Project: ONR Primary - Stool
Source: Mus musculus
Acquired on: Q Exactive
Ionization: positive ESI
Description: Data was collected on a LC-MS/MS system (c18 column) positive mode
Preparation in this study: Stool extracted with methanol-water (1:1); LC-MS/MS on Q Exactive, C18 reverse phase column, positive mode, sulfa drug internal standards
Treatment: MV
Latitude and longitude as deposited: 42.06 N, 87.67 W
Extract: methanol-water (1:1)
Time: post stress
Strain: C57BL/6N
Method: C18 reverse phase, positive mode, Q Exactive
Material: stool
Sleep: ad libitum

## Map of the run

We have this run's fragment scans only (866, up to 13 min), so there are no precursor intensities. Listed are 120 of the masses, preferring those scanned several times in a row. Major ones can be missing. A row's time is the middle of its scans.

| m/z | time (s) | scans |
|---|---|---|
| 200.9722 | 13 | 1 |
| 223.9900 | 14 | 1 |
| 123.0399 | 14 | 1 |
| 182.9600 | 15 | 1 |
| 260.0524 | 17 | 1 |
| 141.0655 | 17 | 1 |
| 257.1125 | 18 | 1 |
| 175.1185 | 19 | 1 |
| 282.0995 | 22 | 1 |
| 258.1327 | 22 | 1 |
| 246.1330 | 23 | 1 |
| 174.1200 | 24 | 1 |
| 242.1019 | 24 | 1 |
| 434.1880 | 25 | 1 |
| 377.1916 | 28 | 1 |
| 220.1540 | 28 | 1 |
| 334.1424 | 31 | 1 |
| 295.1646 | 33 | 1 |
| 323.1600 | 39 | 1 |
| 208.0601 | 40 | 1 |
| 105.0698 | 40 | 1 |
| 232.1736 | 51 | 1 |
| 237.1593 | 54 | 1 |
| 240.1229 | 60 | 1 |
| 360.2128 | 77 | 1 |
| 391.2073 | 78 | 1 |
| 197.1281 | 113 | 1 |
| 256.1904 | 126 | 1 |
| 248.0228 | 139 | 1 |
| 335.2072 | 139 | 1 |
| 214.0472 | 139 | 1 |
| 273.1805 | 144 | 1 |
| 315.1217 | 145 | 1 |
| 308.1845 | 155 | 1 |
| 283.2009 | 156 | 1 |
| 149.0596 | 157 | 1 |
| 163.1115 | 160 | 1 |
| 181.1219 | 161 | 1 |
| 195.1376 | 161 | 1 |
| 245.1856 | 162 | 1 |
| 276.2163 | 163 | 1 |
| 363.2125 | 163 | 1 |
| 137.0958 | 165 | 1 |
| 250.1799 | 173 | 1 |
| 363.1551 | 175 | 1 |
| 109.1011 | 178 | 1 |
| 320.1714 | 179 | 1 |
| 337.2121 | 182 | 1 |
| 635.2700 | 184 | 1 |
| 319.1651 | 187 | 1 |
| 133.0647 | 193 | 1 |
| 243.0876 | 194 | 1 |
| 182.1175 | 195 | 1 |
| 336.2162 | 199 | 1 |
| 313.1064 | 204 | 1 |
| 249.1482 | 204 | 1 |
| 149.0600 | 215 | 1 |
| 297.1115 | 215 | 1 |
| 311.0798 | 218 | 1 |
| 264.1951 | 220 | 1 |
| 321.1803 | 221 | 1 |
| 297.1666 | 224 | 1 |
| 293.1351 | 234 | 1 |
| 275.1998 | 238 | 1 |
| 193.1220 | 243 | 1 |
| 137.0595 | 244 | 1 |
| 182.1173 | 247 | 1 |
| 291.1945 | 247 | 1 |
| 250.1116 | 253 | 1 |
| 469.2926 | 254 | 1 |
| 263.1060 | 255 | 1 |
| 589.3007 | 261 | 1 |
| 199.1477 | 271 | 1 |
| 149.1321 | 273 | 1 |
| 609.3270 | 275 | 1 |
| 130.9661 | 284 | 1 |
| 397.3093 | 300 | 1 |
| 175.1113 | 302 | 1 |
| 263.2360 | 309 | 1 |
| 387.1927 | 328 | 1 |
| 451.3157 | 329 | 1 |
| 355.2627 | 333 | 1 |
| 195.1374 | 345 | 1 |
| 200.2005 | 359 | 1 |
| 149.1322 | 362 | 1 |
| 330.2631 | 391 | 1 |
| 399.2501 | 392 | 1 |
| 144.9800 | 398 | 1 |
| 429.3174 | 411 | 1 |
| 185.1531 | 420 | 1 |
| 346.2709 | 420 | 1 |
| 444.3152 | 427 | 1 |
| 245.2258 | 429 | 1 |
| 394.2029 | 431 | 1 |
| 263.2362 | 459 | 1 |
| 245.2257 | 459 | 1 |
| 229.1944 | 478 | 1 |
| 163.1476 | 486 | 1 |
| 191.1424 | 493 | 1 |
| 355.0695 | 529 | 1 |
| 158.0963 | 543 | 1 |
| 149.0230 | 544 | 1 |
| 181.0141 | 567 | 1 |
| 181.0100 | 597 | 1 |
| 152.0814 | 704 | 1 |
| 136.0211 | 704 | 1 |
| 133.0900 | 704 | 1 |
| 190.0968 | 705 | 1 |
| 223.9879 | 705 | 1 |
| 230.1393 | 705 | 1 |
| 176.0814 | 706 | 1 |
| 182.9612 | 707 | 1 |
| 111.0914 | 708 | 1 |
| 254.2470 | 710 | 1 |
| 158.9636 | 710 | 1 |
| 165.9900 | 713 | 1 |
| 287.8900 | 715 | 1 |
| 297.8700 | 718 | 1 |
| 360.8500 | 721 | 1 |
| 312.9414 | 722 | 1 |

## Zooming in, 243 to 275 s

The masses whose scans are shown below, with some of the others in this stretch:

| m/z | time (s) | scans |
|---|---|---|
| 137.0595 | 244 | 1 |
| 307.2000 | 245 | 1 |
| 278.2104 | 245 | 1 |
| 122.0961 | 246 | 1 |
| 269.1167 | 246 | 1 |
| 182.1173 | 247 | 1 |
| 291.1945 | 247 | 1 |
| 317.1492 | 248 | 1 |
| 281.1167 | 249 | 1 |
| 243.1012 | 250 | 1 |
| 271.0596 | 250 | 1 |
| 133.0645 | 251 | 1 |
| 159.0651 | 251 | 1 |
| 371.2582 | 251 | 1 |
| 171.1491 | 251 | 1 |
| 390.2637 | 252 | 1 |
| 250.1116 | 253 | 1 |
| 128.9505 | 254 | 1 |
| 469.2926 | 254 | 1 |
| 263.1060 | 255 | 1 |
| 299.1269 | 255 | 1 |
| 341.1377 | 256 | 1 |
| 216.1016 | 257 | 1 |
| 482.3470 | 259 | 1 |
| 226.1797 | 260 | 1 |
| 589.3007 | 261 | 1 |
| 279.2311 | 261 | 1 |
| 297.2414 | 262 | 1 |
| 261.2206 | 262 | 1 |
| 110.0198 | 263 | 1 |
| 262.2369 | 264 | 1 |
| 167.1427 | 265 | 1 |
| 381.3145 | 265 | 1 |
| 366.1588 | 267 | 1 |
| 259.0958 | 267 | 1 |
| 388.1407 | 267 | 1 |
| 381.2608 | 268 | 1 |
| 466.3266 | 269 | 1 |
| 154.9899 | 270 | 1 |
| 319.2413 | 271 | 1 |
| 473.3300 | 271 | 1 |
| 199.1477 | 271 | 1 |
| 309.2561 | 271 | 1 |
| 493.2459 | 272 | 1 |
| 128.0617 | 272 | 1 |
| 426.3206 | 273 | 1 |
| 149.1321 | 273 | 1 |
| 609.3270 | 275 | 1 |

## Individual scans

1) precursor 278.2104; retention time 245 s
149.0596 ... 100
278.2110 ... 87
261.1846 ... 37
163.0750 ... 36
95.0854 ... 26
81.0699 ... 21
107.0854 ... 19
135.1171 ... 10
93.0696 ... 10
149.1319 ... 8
Ion formula C17H28NO2+; adduct and structure open. Confidence 0.99.
Peak formulas, by exact mass: m/z 278.2110 precursor; m/z 261.1846 C17H25O2+ (loss of NH3); m/z 163.0750 C10H11O2+; m/z 149.1319 C11H17+; m/z 149.0596 C9H9O2+; m/z 135.1171 C10H15+; m/z 107.0854 C8H11+; m/z 95.0854 C7H11+; m/z 93.0696 C7H9+; m/z 81.0699 C6H9+

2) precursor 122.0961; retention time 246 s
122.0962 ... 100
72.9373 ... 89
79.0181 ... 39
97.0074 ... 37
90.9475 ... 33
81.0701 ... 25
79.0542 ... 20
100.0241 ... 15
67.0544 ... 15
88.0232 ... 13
Ion formula C8H12N+; adduct and structure open. This scan alone may not settle the call.

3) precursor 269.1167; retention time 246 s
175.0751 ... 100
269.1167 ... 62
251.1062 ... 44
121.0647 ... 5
Ion formula C17H17O3+; adduct and structure open. Confidence 1.00.
Peak formulas, by exact mass: m/z 269.1167 precursor; m/z 251.1062 C17H15O2+ (loss of H2O); m/z 175.0751 C11H11O2+ (loss of C6H6O); m/z 121.0647 C8H9O+

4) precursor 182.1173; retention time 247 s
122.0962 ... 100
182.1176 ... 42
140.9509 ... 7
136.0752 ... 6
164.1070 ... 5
Ion formula C10H16NO2+; adduct and structure open. Confidence 1.00.
Peak formulas, by exact mass: m/z 182.1176 precursor; m/z 164.1070 C10H14NO+ (loss of H2O); m/z 136.0752 C8H10NO+ (loss of C2H6O); m/z 122.0962 C8H12N+ (loss of C2H4O2)

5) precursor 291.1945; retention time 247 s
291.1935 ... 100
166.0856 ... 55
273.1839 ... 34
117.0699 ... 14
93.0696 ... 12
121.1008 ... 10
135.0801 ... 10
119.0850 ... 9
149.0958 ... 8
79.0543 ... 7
Tentative composition C18H27O3+. Confidence 0.66.
Peak formulas, by exact mass: m/z 291.1935 precursor; m/z 273.1839 C18H25O2+ (loss of H2O); m/z 149.0958 C10H13O+; m/z 135.0801 C9H11O+; m/z 121.1008 C9H13+; m/z 119.0850 C9H11+; m/z 117.0699 C9H9+; m/z 93.0696 C7H9+; m/z 79.0543 C6H7+

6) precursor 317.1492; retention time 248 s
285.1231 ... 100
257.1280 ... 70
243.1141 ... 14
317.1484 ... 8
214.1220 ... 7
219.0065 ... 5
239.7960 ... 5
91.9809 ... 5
Likely formula C17H20N2O4 ([M+H]+, ion C17H21N2O4+). Confidence 0.81.
Peak formulas, by exact mass: m/z 317.1484 precursor; m/z 285.1231 C16H17N2O3+ (loss of CH4O); m/z 257.1280 C15H17N2O2+ (loss of C2H4O2); m/z 214.1220 C14H16NO+

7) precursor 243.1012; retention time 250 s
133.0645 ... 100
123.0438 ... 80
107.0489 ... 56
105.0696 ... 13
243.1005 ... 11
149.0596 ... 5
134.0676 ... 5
Equol, C15H14O3, [M+H]+, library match (level 2). SMILES Oc1ccc(C2COc3cc(O)ccc3C2)cc1. Compound class: Phenylpropanoids and polyketides / Isoflavonoids.
Peak formulas, by exact mass: m/z 243.1005 precursor; m/z 149.0596 C9H9O2+ (loss of C6H6O); m/z 133.0645 C9H9O+; m/z 123.0438 C7H7O2+; m/z 107.0489 C7H7O+ hydroxybenzyl; m/z 105.0696 C8H9+

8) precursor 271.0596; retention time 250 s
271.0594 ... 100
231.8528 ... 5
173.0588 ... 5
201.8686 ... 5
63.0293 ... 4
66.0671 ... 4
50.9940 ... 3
Tentative composition C15H11O5+.

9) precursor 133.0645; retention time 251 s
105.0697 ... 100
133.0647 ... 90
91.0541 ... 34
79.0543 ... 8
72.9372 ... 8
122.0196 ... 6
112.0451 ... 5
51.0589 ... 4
Ion formula C9H9O+; adduct and structure open. Confidence 1.00.
Peak formulas, by exact mass: m/z 133.0647 precursor; m/z 105.0697 C8H9+ (loss of CO); m/z 91.0541 C7H7+ (loss of C2H2O); m/z 79.0543 C6H7+ (loss of C3H2O)

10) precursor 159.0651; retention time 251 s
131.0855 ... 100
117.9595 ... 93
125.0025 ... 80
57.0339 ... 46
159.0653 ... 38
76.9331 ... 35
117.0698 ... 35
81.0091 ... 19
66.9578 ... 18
Tentative composition C7H11O4+. This scan alone may not settle the call.

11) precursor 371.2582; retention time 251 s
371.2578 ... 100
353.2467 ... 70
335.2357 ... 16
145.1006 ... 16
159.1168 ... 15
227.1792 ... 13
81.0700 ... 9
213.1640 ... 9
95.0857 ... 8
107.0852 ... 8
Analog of 9-acetyl-17-hydroxy-10,14-dimethyl-20-oxahexacyclo[11.9.0.0<2,10>.0<4,9>.0<14, 19>.0<19,21>]docosane (CC(=O)C12CCCCC1CC1C3CC4OC45CC(O)CCC5(C)C3CCC12C); mass difference -16.0313, -CH4. That gives C24H34O3 ([M+H]+). Treat the relationship as a lead only.
Peak formulas, by exact mass: m/z 371.2578 precursor; m/z 353.2467 C24H33O2+ (loss of H2O); m/z 335.2357 C24H31O+ (loss of 2 H2O); m/z 227.1792 C17H23+; m/z 213.1640 C16H21+; m/z 159.1168 C12H15+; m/z 145.1006 C11H13+; m/z 107.0852 C8H11+; m/z 95.0857 C7H11+; m/z 81.0700 C6H9+

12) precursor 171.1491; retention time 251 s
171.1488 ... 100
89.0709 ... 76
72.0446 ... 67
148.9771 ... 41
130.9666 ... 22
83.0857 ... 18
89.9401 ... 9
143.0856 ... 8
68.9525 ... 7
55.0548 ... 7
Likely formula C9H18N2O ([M+H]+, ion C9H19N2O+). Confidence 0.87.
Candidates for C9H18N2O [M+H]+, with the chance of each: 3-Cyclohexyl-1,1-dimethylurea, CN(C)C(=O)NC1CCCCC1 33%; none of these 67%
Peak formulas, by exact mass: m/z 171.1488 precursor; m/z 89.0709 C3H9N2O+ (loss of C6H10); m/z 83.0857 C6H11+ (loss of C3H8N2O); m/z 72.0446 C3H6NO+ (loss of C6H13N); m/z 55.0548 C4H7+

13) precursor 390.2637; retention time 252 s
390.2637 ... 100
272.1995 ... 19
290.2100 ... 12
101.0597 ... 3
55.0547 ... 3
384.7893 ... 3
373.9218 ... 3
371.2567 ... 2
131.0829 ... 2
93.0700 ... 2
Ion formula C23H36NO4+; adduct and structure open. This scan alone may not settle the call. Confidence 0.95.
Peak formulas, by exact mass: m/z 390.2637 precursor; m/z 290.2100 C18H28NO2+; m/z 272.1995 C18H26NO+; m/z 101.0597 C5H9O2+; m/z 93.0700 C7H9+; m/z 55.0547 C4H7+

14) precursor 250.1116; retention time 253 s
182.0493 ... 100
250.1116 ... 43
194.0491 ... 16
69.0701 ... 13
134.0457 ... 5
Tentatively N-(3-methylbut-2-enyl)-2-methylsulfanyl-7H-purin-6-amine, CSc1nc(NCC=C(C)C)c2[nH]cnc2n1 (C11H15N5S, [M+H]+). Confidence 0.62.
Candidates for C11H15N5S [M+H]+, with the chance of each: N-(3-methylbut-2-enyl)-2-methylsulfanyl-7H-purin-6-amine, CSc1nc(NCC=C(C)C)c2[nH]cnc2n1 62%; none of these 38%
Peak formulas, by exact mass: m/z 250.1116 precursor; m/z 194.0491 C7H8N5S+ (loss of C4H8); m/z 182.0493 C6H8N5S+ (loss of C5H8); m/z 134.0457 C5H4N5+; m/z 69.0701 C5H9+

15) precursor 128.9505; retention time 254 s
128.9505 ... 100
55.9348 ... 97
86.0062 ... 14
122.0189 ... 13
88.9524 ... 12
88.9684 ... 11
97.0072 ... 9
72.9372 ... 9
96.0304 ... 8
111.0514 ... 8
Reads as inorganic or metal-containing ion. Confidence 0.80.

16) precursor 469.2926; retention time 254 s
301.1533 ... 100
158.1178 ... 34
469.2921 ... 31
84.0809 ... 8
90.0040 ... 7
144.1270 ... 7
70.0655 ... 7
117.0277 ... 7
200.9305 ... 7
Tentative composition C27H42NaO5+. Another ion of the same compound would help confirm this. Much of the strong signal is not assigned to this ion.

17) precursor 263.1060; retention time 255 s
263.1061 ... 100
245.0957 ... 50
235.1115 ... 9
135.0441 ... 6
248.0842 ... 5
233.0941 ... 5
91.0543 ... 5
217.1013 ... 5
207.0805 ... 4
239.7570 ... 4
Ion formula C18H15O2+; adduct and structure open. Confidence 1.00.
Peak formulas, by exact mass: m/z 263.1061 precursor; m/z 245.0957 C18H13O+ (loss of H2O); m/z 235.1115 C17H15O+ (loss of CO); m/z 217.1013 C17H13+ (loss of CH2O2); m/z 207.0805 C15H11O+ (loss of C3H4O); m/z 135.0441 C8H7O2+; m/z 91.0543 C7H7+

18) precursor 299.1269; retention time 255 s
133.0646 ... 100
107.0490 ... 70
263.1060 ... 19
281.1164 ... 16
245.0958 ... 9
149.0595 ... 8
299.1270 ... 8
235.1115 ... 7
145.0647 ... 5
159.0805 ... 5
Neutral formula C18H18O4 ([M+H]+); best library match Enterolactone, SMILES O=C1OCC(Cc2cccc(O)c2)C1Cc1cccc(O)c1. Class: Furanoid lignans.
Peak formulas, by exact mass: m/z 299.1270 precursor; m/z 281.1164 C18H17O3+ (loss of H2O); m/z 263.1060 C18H15O2+ (loss of 2 H2O); m/z 245.0958 C18H13O+ (loss of 3 H2O); m/z 235.1115 C17H15O+ (loss of CH2O2 + H2O); m/z 159.0805 C11H11O+; m/z 149.0595 C9H9O2+; m/z 145.0647 C10H9O+; m/z 133.0646 C9H9O+; m/z 107.0490 C7H7O+

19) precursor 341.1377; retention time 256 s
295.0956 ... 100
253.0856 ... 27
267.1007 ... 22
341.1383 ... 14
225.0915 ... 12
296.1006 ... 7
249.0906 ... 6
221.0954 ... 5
Ion formula C20H21O5+; adduct and structure open. Confidence 1.00.
Peak formulas, by exact mass: m/z 341.1383 precursor; m/z 295.0956 C18H15O4+ (loss of C2H6O); m/z 267.1007 C17H15O3+ (loss of C3H6O2); m/z 253.0856 C16H13O3+ (loss of C4H8O2); m/z 249.0906 C17H13O2+ (loss of C3H8O3); m/z 225.0915 C15H13O2+; m/z 221.0954 C16H13O+

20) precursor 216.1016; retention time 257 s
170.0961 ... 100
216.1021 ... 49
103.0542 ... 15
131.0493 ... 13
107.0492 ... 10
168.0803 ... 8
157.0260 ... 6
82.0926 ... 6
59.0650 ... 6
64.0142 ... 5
[M+H]+ of C13H13NO2. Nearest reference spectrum 3-phenyl-2-pyrrolylpropanoic acid, O=C(O)C(Cc1ccccc1)n1cccc1; the fit is partial, so an isomer is as likely. Class: Phenylpropanoids and polyketides / Phenylpropanoic acids.
Peak formulas, by exact mass: m/z 216.1021 precursor; m/z 170.0961 C12H12N+ (loss of CH2O2); m/z 168.0803 C12H10N+ (loss of CH4O2); m/z 131.0493 C9H7O+ (loss of C4H7NO); m/z 107.0492 C7H7O+; m/z 103.0542 C8H7+

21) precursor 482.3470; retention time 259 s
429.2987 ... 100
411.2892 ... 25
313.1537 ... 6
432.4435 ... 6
Likely formula C27H44O6 ([M+NH4]+, ion C27H48NO6+). Confidence 0.90. Likely class: Steroids and steroid derivatives. This scan alone may not settle the call.
Candidates for C27H44O6 [M+NH4]+, with the chance of each: Ecdysone, CC(C(O)CCC(C)(C)O)C1CCC2(O)C3=CC(=O)C4CC(O)C(O)CC4(C)C3CCC12C 12%; CC(=CCCC(C)C1CCC2C3C(O)C(O)C4CC(O)CCC4(C)C3CC(O)C12C)C(=O)O 3%; CC(CCCC(C)C1CCC2C3C(CCC12C)C1(C)CCC(O)(O)CC1=CC3(O)O)C(=O)O 3%; none of these 82%
Peak formulas, by exact mass: m/z 429.2987 C27H41O4+ (loss of 2 H2O + NH3); m/z 411.2892 C27H39O3+

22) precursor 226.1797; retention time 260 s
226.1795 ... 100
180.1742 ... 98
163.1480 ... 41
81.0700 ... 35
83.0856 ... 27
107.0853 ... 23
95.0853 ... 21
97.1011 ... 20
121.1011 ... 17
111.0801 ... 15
Ion formula C13H24NO2+; adduct and structure open. Confidence 1.00.
Peak formulas, by exact mass: m/z 226.1795 precursor; m/z 180.1742 C12H22N+ (loss of CH2O2); m/z 163.1480 C12H19+ (loss of CH5NO2); m/z 121.1011 C9H13+; m/z 111.0801 C7H11O+; m/z 107.0853 C8H11+; m/z 97.1011 C7H13+; m/z 95.0853 C7H11+; m/z 83.0856 C6H11+; m/z 81.0700 C6H9+

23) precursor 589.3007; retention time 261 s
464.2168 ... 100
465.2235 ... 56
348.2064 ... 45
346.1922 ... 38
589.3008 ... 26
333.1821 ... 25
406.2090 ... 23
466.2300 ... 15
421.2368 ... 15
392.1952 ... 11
Likely formula C33H40N4O6 ([M+H]+, ion C33H41N4O6+). Confidence 0.83. Likely class: Tetrapyrroles and derivatives.
Candidates for C33H40N4O6 [M+H]+, with the chance of each: CC=C1C(=CC2=NC(=Cc3[nH]c(CC4NC(=O)C(CC)=C4C)c(C)c3CCC(=O)O)C(CCC(=O)O)=C2C)NC(=O)C1C (in silico) 10%; none of these 90%
Peak formulas, by exact mass: m/z 589.3008 precursor; m/z 465.2235 C26H31N3O5+•; m/z 464.2168 C26H30N3O5+; m/z 406.2090 C21H30N2O6+•; m/z 392.1952 C23H26N3O3+; m/z 348.2064 C22H26N3O+; m/z 333.1821 C21H23N3O+•

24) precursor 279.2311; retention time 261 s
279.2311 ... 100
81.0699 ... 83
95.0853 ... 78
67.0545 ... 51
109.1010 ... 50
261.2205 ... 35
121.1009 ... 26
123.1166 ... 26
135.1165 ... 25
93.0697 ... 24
Ion formula C18H31O2+; adduct and structure open. Confidence 1.00. Likely class: Fatty Acyls.
Peak formulas, by exact mass: m/z 279.2311 precursor; m/z 261.2205 C18H29O+ (loss of H2O); m/z 135.1165 C10H15+; m/z 123.1166 C9H15+; m/z 121.1009 C9H13+; m/z 109.1010 C8H13+; m/z 95.0853 C7H11+; m/z 93.0697 C7H9+; m/z 81.0699 C6H9+; m/z 67.0545 C5H7+

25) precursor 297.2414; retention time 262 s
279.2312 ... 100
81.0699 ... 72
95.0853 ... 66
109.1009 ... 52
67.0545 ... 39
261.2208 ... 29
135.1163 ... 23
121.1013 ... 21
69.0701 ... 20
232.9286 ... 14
Ion formula C18H33O3+; adduct and structure open. Confidence 1.00.
Peak formulas, by exact mass: m/z 279.2312 C18H31O2+ (loss of H2O); m/z 261.2208 C18H29O+ (loss of 2 H2O); m/z 135.1163 C10H15+; m/z 121.1013 C9H13+; m/z 109.1009 C8H13+; m/z 95.0853 C7H11+; m/z 81.0699 C6H9+; m/z 69.0701 C5H9+; m/z 67.0545 C5H7+

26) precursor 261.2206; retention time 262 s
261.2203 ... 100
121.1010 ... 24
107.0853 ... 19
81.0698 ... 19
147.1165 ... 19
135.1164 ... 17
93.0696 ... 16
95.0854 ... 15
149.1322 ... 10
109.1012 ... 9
Ion formula C18H29O+; adduct and structure open. Confidence 1.00.
Peak formulas, by exact mass: m/z 261.2203 precursor; m/z 149.1322 C11H17+; m/z 147.1165 C11H15+; m/z 135.1164 C10H15+; m/z 121.1010 C9H13+; m/z 109.1012 C8H13+; m/z 107.0853 C8H11+; m/z 95.0854 C7H11+; m/z 93.0696 C7H9+; m/z 81.0698 C6H9+

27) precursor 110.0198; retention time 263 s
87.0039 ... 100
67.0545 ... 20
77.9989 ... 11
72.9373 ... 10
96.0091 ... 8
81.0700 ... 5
No confident match or formula.

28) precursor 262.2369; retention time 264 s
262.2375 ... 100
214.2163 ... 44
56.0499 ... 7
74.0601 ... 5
Likely formula C14H31NO3 ([M+H]+, ion C14H32NO3+). Confidence 0.84.
Peak formulas, by exact mass: m/z 262.2375 precursor; m/z 214.2163 C13H28NO+ (loss of CH4O2); m/z 74.0601 C3H8NO+; m/z 56.0499 C3H6N+

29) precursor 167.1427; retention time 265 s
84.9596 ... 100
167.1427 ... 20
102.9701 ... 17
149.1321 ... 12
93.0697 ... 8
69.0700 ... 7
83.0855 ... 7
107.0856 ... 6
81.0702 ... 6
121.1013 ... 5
Ion formula C11H19O+; adduct and structure open. Much of the strong signal is not assigned to this ion.

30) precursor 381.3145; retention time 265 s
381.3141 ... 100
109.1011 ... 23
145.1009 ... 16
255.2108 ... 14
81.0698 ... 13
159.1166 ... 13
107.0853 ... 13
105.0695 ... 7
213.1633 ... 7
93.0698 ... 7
Ion formula C27H41O+; adduct and structure open. Confidence 1.00. Likely class: Steroids and steroid derivatives.
Peak formulas, by exact mass: m/z 381.3141 precursor; m/z 255.2108 C19H27+; m/z 213.1633 C16H21+; m/z 159.1166 C12H15+; m/z 145.1009 C11H13+; m/z 109.1011 C8H13+; m/z 107.0853 C8H11+; m/z 105.0695 C8H9+; m/z 93.0698 C7H9+; m/z 81.0698 C6H9+

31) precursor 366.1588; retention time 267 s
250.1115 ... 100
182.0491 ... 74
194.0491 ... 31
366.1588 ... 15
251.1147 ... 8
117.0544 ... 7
Likely formula C16H23N5O3S ([M+H]+, ion C16H24N5O3S+). Confidence 0.95. Likely class: Purine nucleosides.
Candidates for C16H23N5O3S [M+H]+, with the chance of each: CSc1nc(NCC=C(C)C)c2ncn(C3CC(O)C(CO)O3)c2n1 (in silico) 19%; none of these 81%
Peak formulas, by exact mass: m/z 366.1588 precursor; m/z 250.1115 C11H16N5S+; m/z 194.0491 C7H8N5S+; m/z 182.0491 C6H8N5S+; m/z 117.0544 C5H9O3+

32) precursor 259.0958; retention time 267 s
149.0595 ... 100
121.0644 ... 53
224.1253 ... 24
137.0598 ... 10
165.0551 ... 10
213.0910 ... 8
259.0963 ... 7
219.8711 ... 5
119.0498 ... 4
Ion formula C15H15O4+; adduct and structure open. Confidence 1.00. Likely class: Stilbenes.
Peak formulas, by exact mass: m/z 259.0963 precursor; m/z 213.0910 C14H13O2+ (loss of CH2O2); m/z 165.0551 C9H9O3+ (loss of C6H6O); m/z 149.0595 C9H9O2+; m/z 137.0598 C8H9O2+; m/z 121.0644 C8H9O+; m/z 119.0498 C8H7O+

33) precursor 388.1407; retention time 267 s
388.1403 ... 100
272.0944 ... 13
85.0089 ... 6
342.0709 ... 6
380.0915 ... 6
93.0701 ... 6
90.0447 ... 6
Comes out with scan 31, and together they fit one molecule, C16H23N5O3S, as [M+H]+ there and [M+Na]+ here. The ion is then C16H23N5NaO3S+.
Peak formulas, by exact mass: m/z 388.1403 precursor; m/z 272.0944 C11H15N5NaS+; m/z 93.0701 C7H9+; m/z 85.0089 C2H6NaS+

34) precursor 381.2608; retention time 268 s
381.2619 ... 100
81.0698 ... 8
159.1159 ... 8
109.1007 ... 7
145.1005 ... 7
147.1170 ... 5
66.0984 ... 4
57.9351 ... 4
Tentative composition C22H37O5+. This scan alone may not settle the call. Confidence 0.58.
Peak formulas, by exact mass: m/z 381.2619 precursor; m/z 159.1159 C12H15+; m/z 147.1170 C11H15+; m/z 145.1005 C11H13+; m/z 109.1007 C8H13+; m/z 81.0698 C6H9+

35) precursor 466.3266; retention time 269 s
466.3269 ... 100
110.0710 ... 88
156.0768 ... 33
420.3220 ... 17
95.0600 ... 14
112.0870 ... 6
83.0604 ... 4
Ion formula C25H44N3O5+; adduct and structure open. Confidence 0.99.
Peak formulas, by exact mass: m/z 466.3269 precursor; m/z 420.3220 C24H42N3O3+ (loss of CH2O2); m/z 156.0768 C6H10N3O2+; m/z 112.0870 C5H10N3+; m/z 110.0710 C5H8N3+; m/z 95.0600 C5H7N2+; m/z 83.0604 C4H7N2+

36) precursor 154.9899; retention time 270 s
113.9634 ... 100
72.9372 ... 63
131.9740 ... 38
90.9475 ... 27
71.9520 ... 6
Reads as inorganic or metal-containing ion. Confidence 0.80.

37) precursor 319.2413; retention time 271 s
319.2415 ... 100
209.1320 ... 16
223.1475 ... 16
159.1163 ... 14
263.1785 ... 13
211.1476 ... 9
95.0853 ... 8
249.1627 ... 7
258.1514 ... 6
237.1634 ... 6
Tentative composition C24H31+. Confidence 0.77.
Peak formulas, by exact mass: m/z 319.2415 precursor; m/z 263.1785 C20H23+ (loss of C4H8); m/z 249.1627 C19H21+ (loss of C5H10); m/z 237.1634 C18H21+ (loss of C6H10); m/z 223.1475 C17H19+ (loss of C7H12); m/z 211.1476 C16H19+; m/z 209.1320 C16H17+; m/z 159.1163 C12H15+; m/z 95.0853 C7H11+

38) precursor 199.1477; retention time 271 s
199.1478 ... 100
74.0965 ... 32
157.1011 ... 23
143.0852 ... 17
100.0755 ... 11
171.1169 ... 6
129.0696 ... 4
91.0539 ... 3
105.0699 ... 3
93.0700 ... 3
Ion formula C15H19+; adduct and structure open. Confidence 1.00.
Peak formulas, by exact mass: m/z 199.1478 precursor; m/z 171.1169 C13H15+ (loss of C2H4); m/z 157.1011 C12H13+ (loss of C3H6); m/z 143.0852 C11H11+ (loss of C4H8); m/z 129.0696 C10H9+ (loss of C5H10); m/z 105.0699 C8H9+ (loss of C7H10); m/z 93.0700 C7H9+; m/z 91.0539 C7H7+

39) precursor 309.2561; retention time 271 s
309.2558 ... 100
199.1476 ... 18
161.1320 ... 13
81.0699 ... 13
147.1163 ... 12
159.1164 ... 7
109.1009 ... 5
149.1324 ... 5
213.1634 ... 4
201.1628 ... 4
Tentative composition C23H33+. Another ion of the same compound would help confirm this. Confidence 0.57.
Peak formulas, by exact mass: m/z 309.2558 precursor; m/z 213.1634 C16H21+ (loss of C7H12); m/z 201.1628 C15H21+; m/z 199.1476 C15H19+; m/z 161.1320 C12H17+; m/z 159.1164 C12H15+; m/z 149.1324 C11H17+; m/z 147.1163 C11H15+; m/z 109.1009 C8H13+; m/z 81.0699 C6H9+

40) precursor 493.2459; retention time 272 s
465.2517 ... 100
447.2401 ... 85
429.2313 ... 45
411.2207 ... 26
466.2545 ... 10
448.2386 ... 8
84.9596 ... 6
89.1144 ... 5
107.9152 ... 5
Mass differences fit CO to 465.2517, CH2O2 to 447.2401, CH2O2 + H2O to 429.2313. Tentative formulas, best first: C26H38ClN2O5+, score 0.08.

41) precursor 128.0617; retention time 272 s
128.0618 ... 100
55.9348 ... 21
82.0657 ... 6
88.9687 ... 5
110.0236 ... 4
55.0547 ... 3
Reads as inorganic or metal-containing ion. This scan alone may not settle the call. Confidence 0.78.

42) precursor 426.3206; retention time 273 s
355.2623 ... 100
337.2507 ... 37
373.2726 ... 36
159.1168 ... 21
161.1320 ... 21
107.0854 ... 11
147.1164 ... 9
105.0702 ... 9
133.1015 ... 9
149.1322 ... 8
[M+NH4]+ of C24H40O5, probably Muricholic acid, CC(CCC(=O)O)C1CCC2C3C(O)C(O)C4CC(O)CCC4(C)C3CCC12C. Confidence 0.70. Likely class: Steroids and steroid derivatives.
Candidates for C24H40O5 [M+NH4]+, with the chance of each: Muricholic acid, CC(CCC(=O)O)C1CCC2C3C(O)C(O)C4CC(O)CCC4(C)C3CCC12C 70%; CC(CCC(=O)O)C1CCC2C3C(O)CC4CC(O)CCC4(C)C3C(O)CC12C 5%; none of these 25%
Peak formulas, by exact mass: m/z 373.2726 C24H37O3+ (loss of 2 H2O + NH3); m/z 355.2623 C24H35O2+; m/z 337.2507 C24H33O+; m/z 161.1320 C12H17+; m/z 159.1168 C12H15+; m/z 149.1322 C11H17+; m/z 147.1164 C11H15+; m/z 133.1015 C10H13+; m/z 107.0854 C8H11+; m/z 105.0702 C8H9+

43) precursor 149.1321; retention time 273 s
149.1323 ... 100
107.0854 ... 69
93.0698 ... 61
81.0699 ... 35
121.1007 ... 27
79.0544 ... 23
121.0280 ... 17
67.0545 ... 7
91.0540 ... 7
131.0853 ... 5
Ion formula C11H17+; adduct and structure open. Confidence 1.00.
Peak formulas, by exact mass: m/z 149.1323 precursor; m/z 121.1007 C9H13+ (loss of C2H4); m/z 107.0854 C8H11+ (loss of C3H6); m/z 93.0698 C7H9+ (loss of C4H8); m/z 91.0540 C7H7+ (loss of C4H10); m/z 81.0699 C6H9+ (loss of C5H8); m/z 79.0544 C6H7+ (loss of C5H10); m/z 67.0545 C5H7+ (loss of C6H10)

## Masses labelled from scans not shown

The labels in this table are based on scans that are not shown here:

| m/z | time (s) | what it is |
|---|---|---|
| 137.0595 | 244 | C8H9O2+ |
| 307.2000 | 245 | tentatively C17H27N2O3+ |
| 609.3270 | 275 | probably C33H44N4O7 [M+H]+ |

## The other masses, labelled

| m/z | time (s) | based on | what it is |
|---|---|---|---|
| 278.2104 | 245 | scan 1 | C17H28NO2+ |
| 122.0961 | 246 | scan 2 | probably C8H12N+ |
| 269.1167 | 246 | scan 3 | C17H17O3+ |
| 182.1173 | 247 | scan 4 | C10H16NO2+ |
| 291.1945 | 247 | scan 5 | tentatively C18H27O3+ |
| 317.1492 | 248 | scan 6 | probably C17H20N2O4 [M+H]+ |
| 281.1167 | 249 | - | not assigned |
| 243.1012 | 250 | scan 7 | putatively Equol, C15H14O3 [M+H]+ |
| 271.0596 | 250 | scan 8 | tentatively C15H11O5+ |
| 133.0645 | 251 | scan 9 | C9H9O+ |
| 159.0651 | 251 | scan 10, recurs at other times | tentatively C7H11O4+ (perhaps background, or a peak's tail) |
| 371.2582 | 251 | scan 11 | probably C24H34O3 [M+H]+ |
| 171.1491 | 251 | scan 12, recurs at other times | probably C9H18N2O [M+H]+ (perhaps background, or a peak's tail) |
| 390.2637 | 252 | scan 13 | probably C23H36NO4+ |
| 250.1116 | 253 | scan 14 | tentatively N-(3-methylbut-2-enyl)-2-methylsulfanyl-7H-purin-6-amine, C11H15N5S [M+H]+ |
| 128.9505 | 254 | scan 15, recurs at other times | probably an inorganic or metal-containing ion (perhaps background, or a peak's tail) |
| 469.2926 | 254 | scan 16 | tentatively C27H42NaO5+ (the spectrum may be mixed) |
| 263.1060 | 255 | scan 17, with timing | probably [M+H-2H2O]+ of the molecule that gives 299.1269 (putatively Enterolactone) |
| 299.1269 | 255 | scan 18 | putatively Enterolactone, C18H18O4 [M+H]+ |
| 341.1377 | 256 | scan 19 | C20H21O5+ |
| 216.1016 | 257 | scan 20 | tentatively 3-phenyl-2-pyrrolylpropanoic acid or an isomer, C13H13NO2 [M+H]+ |
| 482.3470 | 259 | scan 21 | probably C27H44O6 [M+NH4]+ |
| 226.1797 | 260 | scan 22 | C13H24NO2+ |
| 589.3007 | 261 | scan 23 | probably C33H40N4O6 [M+H]+ |
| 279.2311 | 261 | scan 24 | C18H31O2+ |
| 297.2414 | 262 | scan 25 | C18H33O3+ |
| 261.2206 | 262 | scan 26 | C18H29O+ |
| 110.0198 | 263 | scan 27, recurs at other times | not assigned (perhaps background, or a peak's tail) |
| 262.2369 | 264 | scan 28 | probably C14H31NO3 [M+H]+ |
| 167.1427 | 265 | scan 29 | probably C11H19O+ (the spectrum may be mixed) |
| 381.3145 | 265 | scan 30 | C27H41O+ |
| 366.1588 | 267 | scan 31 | probably C16H23N5O3S [M+H]+ |
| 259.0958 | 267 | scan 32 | C15H15O4+ |
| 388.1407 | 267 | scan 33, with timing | probably [M+Na]+ of the molecule that gives 366.1588 (C16H23N5O3S) |
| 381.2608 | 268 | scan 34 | tentatively C22H37O5+ |
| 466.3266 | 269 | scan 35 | C25H44N3O5+ |
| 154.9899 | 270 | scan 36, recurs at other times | probably an inorganic or metal-containing ion (perhaps background, or a peak's tail) |
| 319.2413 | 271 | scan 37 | tentatively C24H31+ |
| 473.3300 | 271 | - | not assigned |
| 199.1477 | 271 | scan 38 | C15H19+ |
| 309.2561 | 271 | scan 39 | tentatively C23H33+ |
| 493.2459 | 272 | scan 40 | not assigned |
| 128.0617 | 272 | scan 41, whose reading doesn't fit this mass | not assigned |
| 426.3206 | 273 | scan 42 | likely Muricholic acid, C24H40O5 [M+NH4]+ |
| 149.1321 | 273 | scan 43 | C11H17+ |

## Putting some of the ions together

- At 255 s, 2 masses probably come from one molecule, putatively Enterolactone (C18H18O4): 299.1269 [M+H]+ and 263.1060 [M+H-2H2O]+.
- At 267 s, 2 masses probably come from one molecule, C16H23N5O3S: 366.1588 [M+H]+ and 388.1407 [M+Na]+.